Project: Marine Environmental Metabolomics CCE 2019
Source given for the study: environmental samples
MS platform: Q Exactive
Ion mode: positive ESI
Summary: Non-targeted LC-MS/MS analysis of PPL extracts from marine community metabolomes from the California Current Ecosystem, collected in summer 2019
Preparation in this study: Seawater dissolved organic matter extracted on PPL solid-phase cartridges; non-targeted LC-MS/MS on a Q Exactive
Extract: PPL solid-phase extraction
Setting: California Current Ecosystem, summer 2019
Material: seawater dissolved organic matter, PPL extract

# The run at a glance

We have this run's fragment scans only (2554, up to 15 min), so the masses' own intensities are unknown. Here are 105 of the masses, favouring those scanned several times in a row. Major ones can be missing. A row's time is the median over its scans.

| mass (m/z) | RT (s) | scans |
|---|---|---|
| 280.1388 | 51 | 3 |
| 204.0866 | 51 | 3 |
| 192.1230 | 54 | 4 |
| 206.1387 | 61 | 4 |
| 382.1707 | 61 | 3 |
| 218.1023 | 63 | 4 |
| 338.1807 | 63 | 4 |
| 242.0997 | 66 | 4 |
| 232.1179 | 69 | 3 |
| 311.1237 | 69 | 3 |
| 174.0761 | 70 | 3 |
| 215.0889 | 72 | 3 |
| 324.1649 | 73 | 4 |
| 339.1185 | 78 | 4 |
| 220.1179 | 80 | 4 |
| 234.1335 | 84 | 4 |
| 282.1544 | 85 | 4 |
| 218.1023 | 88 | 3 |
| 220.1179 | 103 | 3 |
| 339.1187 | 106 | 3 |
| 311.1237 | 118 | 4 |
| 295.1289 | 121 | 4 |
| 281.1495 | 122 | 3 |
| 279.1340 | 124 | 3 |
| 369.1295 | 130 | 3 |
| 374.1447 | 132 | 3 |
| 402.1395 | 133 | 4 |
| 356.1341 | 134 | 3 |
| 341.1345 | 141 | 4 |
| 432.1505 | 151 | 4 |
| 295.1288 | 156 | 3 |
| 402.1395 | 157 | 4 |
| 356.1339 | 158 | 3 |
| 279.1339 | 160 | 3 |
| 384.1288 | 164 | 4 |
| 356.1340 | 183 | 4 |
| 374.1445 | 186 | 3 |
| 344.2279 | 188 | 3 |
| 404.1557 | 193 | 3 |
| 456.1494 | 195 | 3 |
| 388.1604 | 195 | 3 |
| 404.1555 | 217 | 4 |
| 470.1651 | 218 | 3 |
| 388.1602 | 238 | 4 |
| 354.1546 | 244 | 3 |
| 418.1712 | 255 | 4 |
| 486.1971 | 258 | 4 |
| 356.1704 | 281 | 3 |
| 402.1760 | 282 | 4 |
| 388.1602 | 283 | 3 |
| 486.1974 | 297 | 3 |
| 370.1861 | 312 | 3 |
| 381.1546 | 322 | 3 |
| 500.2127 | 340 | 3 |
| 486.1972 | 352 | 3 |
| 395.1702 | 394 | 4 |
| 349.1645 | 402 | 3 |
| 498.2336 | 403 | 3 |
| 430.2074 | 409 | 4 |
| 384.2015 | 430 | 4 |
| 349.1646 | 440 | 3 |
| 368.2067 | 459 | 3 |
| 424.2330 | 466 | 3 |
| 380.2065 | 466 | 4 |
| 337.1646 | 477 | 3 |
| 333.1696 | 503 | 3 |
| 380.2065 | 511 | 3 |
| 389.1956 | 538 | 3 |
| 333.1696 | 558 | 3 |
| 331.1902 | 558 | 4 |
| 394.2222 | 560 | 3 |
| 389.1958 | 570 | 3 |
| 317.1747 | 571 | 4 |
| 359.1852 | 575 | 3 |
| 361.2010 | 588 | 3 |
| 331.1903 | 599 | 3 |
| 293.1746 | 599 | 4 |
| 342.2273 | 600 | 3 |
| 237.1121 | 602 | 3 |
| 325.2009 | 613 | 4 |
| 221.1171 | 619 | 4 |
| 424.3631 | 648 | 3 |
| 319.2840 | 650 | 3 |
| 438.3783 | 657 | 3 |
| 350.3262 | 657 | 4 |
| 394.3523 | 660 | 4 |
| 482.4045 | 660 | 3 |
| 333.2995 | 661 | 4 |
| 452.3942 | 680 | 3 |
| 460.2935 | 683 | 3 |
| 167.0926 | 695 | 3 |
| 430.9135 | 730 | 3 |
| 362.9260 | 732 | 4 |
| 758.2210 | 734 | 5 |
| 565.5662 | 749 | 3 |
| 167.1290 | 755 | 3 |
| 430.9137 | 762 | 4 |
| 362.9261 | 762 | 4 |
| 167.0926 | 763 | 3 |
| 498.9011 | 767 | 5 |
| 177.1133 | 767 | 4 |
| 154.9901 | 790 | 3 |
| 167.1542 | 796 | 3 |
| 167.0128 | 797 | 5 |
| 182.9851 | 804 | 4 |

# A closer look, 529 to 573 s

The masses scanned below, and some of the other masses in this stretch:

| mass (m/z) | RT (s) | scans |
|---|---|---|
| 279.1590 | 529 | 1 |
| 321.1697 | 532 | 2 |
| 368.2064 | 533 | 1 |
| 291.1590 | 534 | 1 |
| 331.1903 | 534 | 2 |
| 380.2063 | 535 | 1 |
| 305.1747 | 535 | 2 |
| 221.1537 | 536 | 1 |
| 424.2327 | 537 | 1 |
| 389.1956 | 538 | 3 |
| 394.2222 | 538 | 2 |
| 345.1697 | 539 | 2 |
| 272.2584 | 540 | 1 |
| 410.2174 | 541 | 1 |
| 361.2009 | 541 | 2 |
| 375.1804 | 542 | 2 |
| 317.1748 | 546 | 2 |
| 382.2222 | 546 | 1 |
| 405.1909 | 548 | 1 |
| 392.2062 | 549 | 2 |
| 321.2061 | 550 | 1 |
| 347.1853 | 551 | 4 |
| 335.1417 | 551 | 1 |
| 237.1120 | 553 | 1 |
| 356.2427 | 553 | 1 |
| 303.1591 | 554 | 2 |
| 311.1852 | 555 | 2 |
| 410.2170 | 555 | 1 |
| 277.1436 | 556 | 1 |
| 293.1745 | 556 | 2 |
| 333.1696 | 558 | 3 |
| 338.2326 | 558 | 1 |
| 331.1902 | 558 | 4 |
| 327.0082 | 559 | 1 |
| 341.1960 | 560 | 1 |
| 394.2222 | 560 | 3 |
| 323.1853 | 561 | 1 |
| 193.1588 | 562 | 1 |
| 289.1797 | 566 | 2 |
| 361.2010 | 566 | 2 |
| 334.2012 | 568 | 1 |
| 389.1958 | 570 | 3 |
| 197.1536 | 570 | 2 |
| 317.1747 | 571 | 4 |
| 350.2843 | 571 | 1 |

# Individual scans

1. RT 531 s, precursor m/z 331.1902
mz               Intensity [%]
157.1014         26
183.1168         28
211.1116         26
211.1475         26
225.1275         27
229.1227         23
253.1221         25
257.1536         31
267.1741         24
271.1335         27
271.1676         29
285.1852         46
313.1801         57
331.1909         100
The ion is C20H27O4+.
Assigned peaks: 331.1909: C20H27O4+ (precursor); 313.1801: C20H25O3+; 285.1852: C19H25O2+; 271.1335: C17H19O3+; 267.1741: C19H23O+; 257.1536: C17H21O2+; 253.1221: C17H17O2+; 229.1227: C15H17O2+; 225.1275: C16H17O+; 211.1116: C15H15O+; 183.1168: C14H15+; 157.1014: C12H13+

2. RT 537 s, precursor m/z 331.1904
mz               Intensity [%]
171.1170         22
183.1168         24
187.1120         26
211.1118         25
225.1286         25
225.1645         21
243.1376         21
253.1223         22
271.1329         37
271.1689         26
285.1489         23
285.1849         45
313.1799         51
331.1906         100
The ion is C20H27O4+.
Assigned peaks: 331.1906: C20H27O4+ (precursor); 313.1799: C20H25O3+; 285.1849: C19H25O2+; 285.1489: C18H21O3+; 271.1329: C17H19O3+; 253.1223: C17H17O2+; 243.1376: C16H19O2+; 225.1645: C17H21+; 225.1286: C16H17O+; 211.1118: C15H15O+; 187.1120: C13H15O+; 183.1168: C14H15+; 171.1170: C13H15+

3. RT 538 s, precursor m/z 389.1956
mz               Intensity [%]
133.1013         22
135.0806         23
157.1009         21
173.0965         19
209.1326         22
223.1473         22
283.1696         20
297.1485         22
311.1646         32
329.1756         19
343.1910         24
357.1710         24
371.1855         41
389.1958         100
The ion is C22H29O6+.
Assigned peaks: 389.1958: C22H29O6+ (precursor); 371.1855: C22H27O5+; 357.1710: C21H25O5+; 343.1910: C21H27O4+; 329.1756: C20H25O4+; 311.1646: C20H23O3+; 297.1485: C19H21O3+; 283.1696: C19H23O2+; 209.1326: C16H17+; 173.0965: C12H13O+; 157.1009: C12H13+; 135.0806: C9H11O+; 133.1013: C10H13+

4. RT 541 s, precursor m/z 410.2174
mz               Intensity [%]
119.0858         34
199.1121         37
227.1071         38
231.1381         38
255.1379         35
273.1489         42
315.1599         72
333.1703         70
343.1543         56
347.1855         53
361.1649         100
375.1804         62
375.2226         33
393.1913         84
C21H32NO7+; most likely C21H28O7 as [M+NH4]+. No structure assigned.
Assigned peaks: 393.1913: C21H29O7+; 375.1804: C21H27O6+; 361.1649: C20H25O6+; 347.1855: C20H27O5+; 343.1543: C20H23O5+; 333.1703: C19H25O5+; 315.1599: C19H23O4+; 273.1489: C17H21O3+; 231.1381: C15H19O2+; 199.1121: C14H15O+; 119.0858: C9H11+

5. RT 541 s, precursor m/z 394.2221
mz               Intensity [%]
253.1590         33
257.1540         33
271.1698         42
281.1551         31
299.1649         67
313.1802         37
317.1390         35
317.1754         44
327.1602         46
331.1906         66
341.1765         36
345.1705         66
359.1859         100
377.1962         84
C21H32NO6+; most likely C21H28O6 as [M+NH4]+. No structure assigned.
Assigned peaks: 377.1962: C21H29O6+; 359.1859: C21H27O5+; 345.1705: C20H25O5+; 341.1765: C21H25O4+; 331.1906: C20H27O4+; 327.1602: C20H23O4+; 317.1754: C19H25O4+; 317.1390: C18H21O5+; 313.1802: C20H25O3+; 299.1649: C19H23O3+; 281.1551: C19H21O2+; 271.1698: C18H23O2+; 257.1540: C17H21O2+; 253.1590: C18H21O+

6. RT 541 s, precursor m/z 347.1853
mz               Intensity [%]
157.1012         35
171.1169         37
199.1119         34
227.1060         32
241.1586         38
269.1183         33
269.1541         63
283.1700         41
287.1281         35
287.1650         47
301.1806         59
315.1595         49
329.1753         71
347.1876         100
The ion is C20H27O5+.
Assigned peaks: 347.1876: C20H27O5+ (precursor); 329.1753: C20H25O4+; 315.1595: C19H23O4+; 301.1806: C19H25O3+; 287.1650: C18H23O3+; 287.1281: C17H19O4+; 283.1700: C19H23O2+; 269.1541: C18H21O2+; 269.1183: C17H17O3+; 241.1586: C17H21O+; 199.1119: C14H15O+; 171.1169: C13H15+; 157.1012: C12H13+

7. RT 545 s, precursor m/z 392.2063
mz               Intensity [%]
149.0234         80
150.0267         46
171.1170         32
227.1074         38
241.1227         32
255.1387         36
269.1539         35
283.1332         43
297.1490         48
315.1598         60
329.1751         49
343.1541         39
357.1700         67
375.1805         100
C21H30NO6+; most likely C21H26O6 as [M+NH4]+. No structure assigned.
Assigned peaks: 375.1805: C21H27O6+; 357.1700: C21H25O5+; 343.1541: C20H23O5+; 329.1751: C20H25O4+; 315.1598: C19H23O4+; 297.1490: C19H21O3+; 283.1332: C18H19O3+; 269.1539: C18H21O2+; 255.1387: C17H19O2+; 241.1227: C16H17O2+; 227.1074: C15H15O2+; 171.1170: C13H15+; 149.0234: C8H5O3+

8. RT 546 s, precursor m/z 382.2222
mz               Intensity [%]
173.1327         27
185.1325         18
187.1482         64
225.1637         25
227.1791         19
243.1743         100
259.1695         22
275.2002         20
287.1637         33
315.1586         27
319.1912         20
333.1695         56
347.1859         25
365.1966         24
C20H32NO6+; most likely C20H28O6 as [M+NH4]+. No structure assigned.
Assigned peaks: 365.1966: C20H29O6+; 347.1859: C20H27O5+; 333.1695: C19H25O5+; 319.1912: C19H27O4+; 259.1695: C17H23O2+; 243.1743: C17H23O+; 227.1791: C17H23+; 225.1637: C17H21+; 187.1482: C14H19+; 185.1325: C14H17+; 173.1327: C13H17+

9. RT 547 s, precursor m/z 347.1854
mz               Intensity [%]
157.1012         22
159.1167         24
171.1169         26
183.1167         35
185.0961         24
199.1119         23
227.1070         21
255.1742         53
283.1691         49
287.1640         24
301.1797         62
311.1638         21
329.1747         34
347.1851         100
The ion is C20H27O5+.
Assigned peaks: 347.1851: C20H27O5+ (precursor); 329.1747: C20H25O4+; 311.1638: C20H23O3+; 301.1797: C19H25O3+; 287.1640: C18H23O3+; 283.1691: C19H23O2+; 255.1742: C18H23O+; 227.1070: C15H15O2+; 199.1119: C14H15O+; 185.0961: C13H13O+; 183.1167: C14H15+; 171.1169: C13H15+; 159.1167: C12H15+; 157.1012: C12H13+

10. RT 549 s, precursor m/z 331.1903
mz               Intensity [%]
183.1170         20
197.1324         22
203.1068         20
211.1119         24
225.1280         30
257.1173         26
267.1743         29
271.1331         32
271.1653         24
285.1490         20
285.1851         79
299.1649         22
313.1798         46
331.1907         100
The ion is C20H27O4+.
Assigned peaks: 331.1907: C20H27O4+ (precursor); 313.1798: C20H25O3+; 299.1649: C19H23O3+; 285.1851: C19H25O2+; 285.1490: C18H21O3+; 271.1331: C17H19O3+; 267.1743: C19H23O+; 257.1173: C16H17O3+; 225.1280: C16H17O+; 211.1119: C15H15O+; 203.1068: C13H15O2+; 197.1324: C15H17+; 183.1170: C14H15+

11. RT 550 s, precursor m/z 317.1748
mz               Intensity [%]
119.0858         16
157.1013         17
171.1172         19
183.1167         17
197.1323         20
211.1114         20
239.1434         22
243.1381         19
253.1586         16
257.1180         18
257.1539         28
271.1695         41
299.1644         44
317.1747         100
The ion is C19H25O4+.
Assigned peaks: 317.1747: C19H25O4+ (precursor); 299.1644: C19H23O3+; 271.1695: C18H23O2+; 257.1539: C17H21O2+; 257.1180: C16H17O3+; 253.1586: C18H21O+; 243.1381: C16H19O2+; 239.1434: C17H19O+; 211.1114: C15H15O+; 197.1323: C15H17+; 183.1167: C14H15+; 171.1172: C13H15+; 157.1013: C12H13+; 119.0858: C9H11+

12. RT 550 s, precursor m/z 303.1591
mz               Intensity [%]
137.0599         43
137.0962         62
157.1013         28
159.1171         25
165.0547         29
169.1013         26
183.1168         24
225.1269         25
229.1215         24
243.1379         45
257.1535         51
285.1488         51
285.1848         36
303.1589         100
The ion is C18H23O4+.
Assigned peaks: 303.1589: C18H23O4+ (precursor); 285.1488: C18H21O3+; 257.1535: C17H21O2+; 243.1379: C16H19O2+; 183.1168: C14H15+; 169.1013: C13H13+; 165.0547: C9H9O3+; 159.1171: C12H15+; 157.1013: C12H13+; 137.0962: C9H13O+; 137.0599: C8H9O2+

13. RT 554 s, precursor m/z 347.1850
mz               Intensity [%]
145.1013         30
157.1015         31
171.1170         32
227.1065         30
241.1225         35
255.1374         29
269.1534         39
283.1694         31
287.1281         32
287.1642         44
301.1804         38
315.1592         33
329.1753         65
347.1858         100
The ion is C20H27O5+.
Assigned peaks: 347.1858: C20H27O5+ (precursor); 329.1753: C20H25O4+; 315.1592: C19H23O4+; 301.1804: C19H25O3+; 287.1642: C18H23O3+; 287.1281: C17H19O4+; 283.1694: C19H23O2+; 269.1534: C18H21O2+; 241.1225: C16H17O2+; 227.1065: C15H15O2+; 171.1170: C13H15+; 157.1015: C12H13+; 145.1013: C11H13+

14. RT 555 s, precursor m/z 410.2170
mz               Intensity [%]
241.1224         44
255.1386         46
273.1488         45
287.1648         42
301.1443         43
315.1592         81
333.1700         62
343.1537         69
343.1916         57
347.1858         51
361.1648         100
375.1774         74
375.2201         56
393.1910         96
C21H32NO7+; most likely C21H28O7 as [M+NH4]+. No structure assigned.
Assigned peaks: 393.1910: C21H29O7+; 361.1648: C20H25O6+; 347.1858: C20H27O5+; 343.1537: C20H23O5+; 333.1700: C19H25O5+; 315.1592: C19H23O4+; 301.1443: C18H21O4+; 287.1648: C18H23O3+; 273.1488: C17H21O3+

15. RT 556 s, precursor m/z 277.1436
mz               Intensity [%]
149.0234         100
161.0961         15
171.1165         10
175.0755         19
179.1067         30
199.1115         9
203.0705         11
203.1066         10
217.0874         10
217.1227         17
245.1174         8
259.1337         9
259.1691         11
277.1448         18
The ion is C16H21O4+.
Assigned peaks: 277.1448: C16H21O4+ (precursor); 259.1337: C16H19O3+; 245.1174: C15H17O3+; 217.1227: C14H17O2+; 217.0874: C13H13O3+; 203.1066: C13H15O2+; 203.0705: C12H11O3+; 199.1115: C14H15O+; 179.1067: C11H15O2+; 175.0755: C11H11O2+; 171.1165: C13H15+; 161.0961: C11H13O+; 149.0234: C8H5O3+

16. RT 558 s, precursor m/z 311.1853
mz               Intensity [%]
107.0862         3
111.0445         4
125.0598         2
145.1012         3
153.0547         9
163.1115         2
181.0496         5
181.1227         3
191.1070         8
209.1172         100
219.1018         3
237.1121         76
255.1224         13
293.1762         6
Best ion formula, uncertain: C17H27O5+.
Assigned peaks: 293.1762: C17H25O4+; 255.1224: C13H19O5+; 237.1121: C13H17O4+; 209.1172: C12H17O3+; 191.1070: C12H15O2+; 181.0496: C9H9O4+; 153.0547: C8H9O3+; 111.0445: C6H7O2+

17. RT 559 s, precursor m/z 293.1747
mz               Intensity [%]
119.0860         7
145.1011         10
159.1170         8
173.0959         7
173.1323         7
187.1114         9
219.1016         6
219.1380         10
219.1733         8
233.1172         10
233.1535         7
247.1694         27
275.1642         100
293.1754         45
C17H25O4+; most likely C17H24O4 as [M+H]+. No structure assigned.
Assigned peaks: 293.1754: C17H25O4+ (precursor); 275.1642: C17H23O3+; 247.1694: C16H23O2+; 233.1535: C15H21O2+; 233.1172: C14H17O3+; 219.1380: C14H19O2+; 219.1016: C13H15O3+; 187.1114: C13H15O+; 173.1323: C13H17+; 173.0959: C12H13O+; 159.1170: C12H15+; 145.1011: C11H13+; 119.0860: C9H11+

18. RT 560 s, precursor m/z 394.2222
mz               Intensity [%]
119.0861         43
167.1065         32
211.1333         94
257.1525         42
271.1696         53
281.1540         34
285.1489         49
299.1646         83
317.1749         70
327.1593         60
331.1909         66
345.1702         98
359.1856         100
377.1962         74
C21H32NO6+; most likely C21H28O6 as [M+NH4]+. No structure assigned.
Assigned peaks: 377.1962: C21H29O6+; 359.1856: C21H27O5+; 345.1702: C20H25O5+; 331.1909: C20H27O4+; 327.1593: C20H23O4+; 317.1749: C19H25O4+; 299.1646: C19H23O3+; 285.1489: C18H21O3+; 281.1540: C19H21O2+; 271.1696: C18H23O2+; 211.1333: C12H19O3+; 167.1065: C10H15O2+; 119.0861: C9H11+

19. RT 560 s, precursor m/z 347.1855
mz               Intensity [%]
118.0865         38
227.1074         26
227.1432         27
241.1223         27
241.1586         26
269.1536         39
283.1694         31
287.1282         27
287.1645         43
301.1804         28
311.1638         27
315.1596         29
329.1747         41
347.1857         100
The ion is C20H27O5+.
Assigned peaks: 347.1857: C20H27O5+ (precursor); 329.1747: C20H25O4+; 315.1596: C19H23O4+; 311.1638: C20H23O3+; 301.1804: C19H25O3+; 287.1645: C18H23O3+; 287.1282: C17H19O4+; 283.1694: C19H23O2+; 269.1536: C18H21O2+; 241.1586: C17H21O+; 241.1223: C16H17O2+; 227.1432: C16H19O+; 227.1074: C15H15O2+

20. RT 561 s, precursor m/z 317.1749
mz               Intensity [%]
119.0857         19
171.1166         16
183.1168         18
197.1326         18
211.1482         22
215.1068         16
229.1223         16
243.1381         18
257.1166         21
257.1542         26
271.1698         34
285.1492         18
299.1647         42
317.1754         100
The ion is C19H25O4+.
Assigned peaks: 317.1754: C19H25O4+ (precursor); 299.1647: C19H23O3+; 285.1492: C18H21O3+; 271.1698: C18H23O2+; 257.1542: C17H21O2+; 243.1381: C16H19O2+; 229.1223: C15H17O2+; 215.1068: C14H15O2+; 211.1482: C16H19+; 197.1326: C15H17+; 183.1168: C14H15+; 171.1166: C13H15+; 119.0857: C9H11+

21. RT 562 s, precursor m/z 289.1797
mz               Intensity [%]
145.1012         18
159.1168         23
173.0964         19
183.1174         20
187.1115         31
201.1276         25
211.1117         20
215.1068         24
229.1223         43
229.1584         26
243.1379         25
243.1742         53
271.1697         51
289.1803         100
The ion is C18H25O3+.
Assigned peaks: 289.1803: C18H25O3+ (precursor); 271.1697: C18H23O2+; 243.1742: C17H23O+; 243.1379: C16H19O2+; 229.1584: C16H21O+; 229.1223: C15H17O2+; 215.1068: C14H15O2+; 211.1117: C15H15O+; 201.1276: C14H17O+; 187.1115: C13H15O+; 183.1174: C14H15+; 173.0964: C12H13O+; 159.1168: C12H15+; 145.1012: C11H13+

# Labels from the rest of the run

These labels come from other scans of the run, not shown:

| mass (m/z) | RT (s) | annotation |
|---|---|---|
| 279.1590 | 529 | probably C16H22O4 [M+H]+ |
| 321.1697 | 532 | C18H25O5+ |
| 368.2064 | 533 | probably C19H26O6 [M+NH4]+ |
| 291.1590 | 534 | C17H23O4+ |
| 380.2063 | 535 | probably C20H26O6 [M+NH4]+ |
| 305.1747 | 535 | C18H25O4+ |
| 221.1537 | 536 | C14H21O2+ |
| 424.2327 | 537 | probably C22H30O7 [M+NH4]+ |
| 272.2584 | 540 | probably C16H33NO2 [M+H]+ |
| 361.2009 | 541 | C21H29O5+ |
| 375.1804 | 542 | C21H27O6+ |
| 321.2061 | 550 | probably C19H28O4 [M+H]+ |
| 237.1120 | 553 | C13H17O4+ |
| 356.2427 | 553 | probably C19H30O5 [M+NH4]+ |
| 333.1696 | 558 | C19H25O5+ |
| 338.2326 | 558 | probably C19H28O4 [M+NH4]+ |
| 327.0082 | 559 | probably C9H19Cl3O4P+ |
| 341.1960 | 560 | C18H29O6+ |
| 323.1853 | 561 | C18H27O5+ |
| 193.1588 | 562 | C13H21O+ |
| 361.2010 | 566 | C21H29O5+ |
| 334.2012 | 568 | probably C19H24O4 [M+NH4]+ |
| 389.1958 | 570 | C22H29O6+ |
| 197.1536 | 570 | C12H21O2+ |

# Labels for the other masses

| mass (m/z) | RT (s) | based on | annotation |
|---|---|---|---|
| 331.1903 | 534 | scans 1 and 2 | C20H27O4+ |
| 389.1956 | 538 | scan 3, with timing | probably [M+H-H2O]+ of the molecule that gives 424.2327 (C22H30O7) |
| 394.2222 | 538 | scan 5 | probably C21H28O6 [M+NH4]+ |
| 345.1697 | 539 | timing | probably [M+H-H2O]+ of the molecule that gives 380.2063 (C20H26O6) |
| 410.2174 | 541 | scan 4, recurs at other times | probably C21H28O7 [M+NH4]+ (perhaps background, or a peak's tail) |
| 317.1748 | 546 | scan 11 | C19H25O4+ |
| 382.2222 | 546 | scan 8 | probably C20H28O6 [M+NH4]+ |
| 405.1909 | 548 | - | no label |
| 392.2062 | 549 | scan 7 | probably C21H26O6 [M+NH4]+ |
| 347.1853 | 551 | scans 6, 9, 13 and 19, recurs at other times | C20H27O5+ (perhaps background, or a peak's tail) |
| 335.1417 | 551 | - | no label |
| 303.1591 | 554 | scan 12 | C18H23O4+ |
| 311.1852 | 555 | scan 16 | tentatively C17H27O5+ |
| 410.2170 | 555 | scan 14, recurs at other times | probably C21H28O7 [M+NH4]+ (perhaps background, or a peak's tail) |
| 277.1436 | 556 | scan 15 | C16H21O4+ |
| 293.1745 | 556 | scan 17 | probably C17H24O4 [M+H]+ |
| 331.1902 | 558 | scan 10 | C20H27O4+ |
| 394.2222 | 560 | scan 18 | probably C21H28O6 [M+NH4]+ |
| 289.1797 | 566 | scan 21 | C18H25O3+ |
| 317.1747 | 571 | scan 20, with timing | probably [M+H]+ of the molecule that gives 334.2012 (C19H24O4) |
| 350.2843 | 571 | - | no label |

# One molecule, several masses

- At 535 s, 2 masses probably come from one molecule, C20H26O6: 380.2063 [M+NH4]+ and 345.1697 [M+H-H2O]+.
- At 537 s, 2 masses probably come from one molecule, C22H30O7: 424.2327 [M+NH4]+ and 389.1956 [M+H-H2O]+.
- At 568 s, 2 masses probably come from one molecule, C19H24O4: 334.2012 [M+NH4]+ and 317.1747 [M+H]+.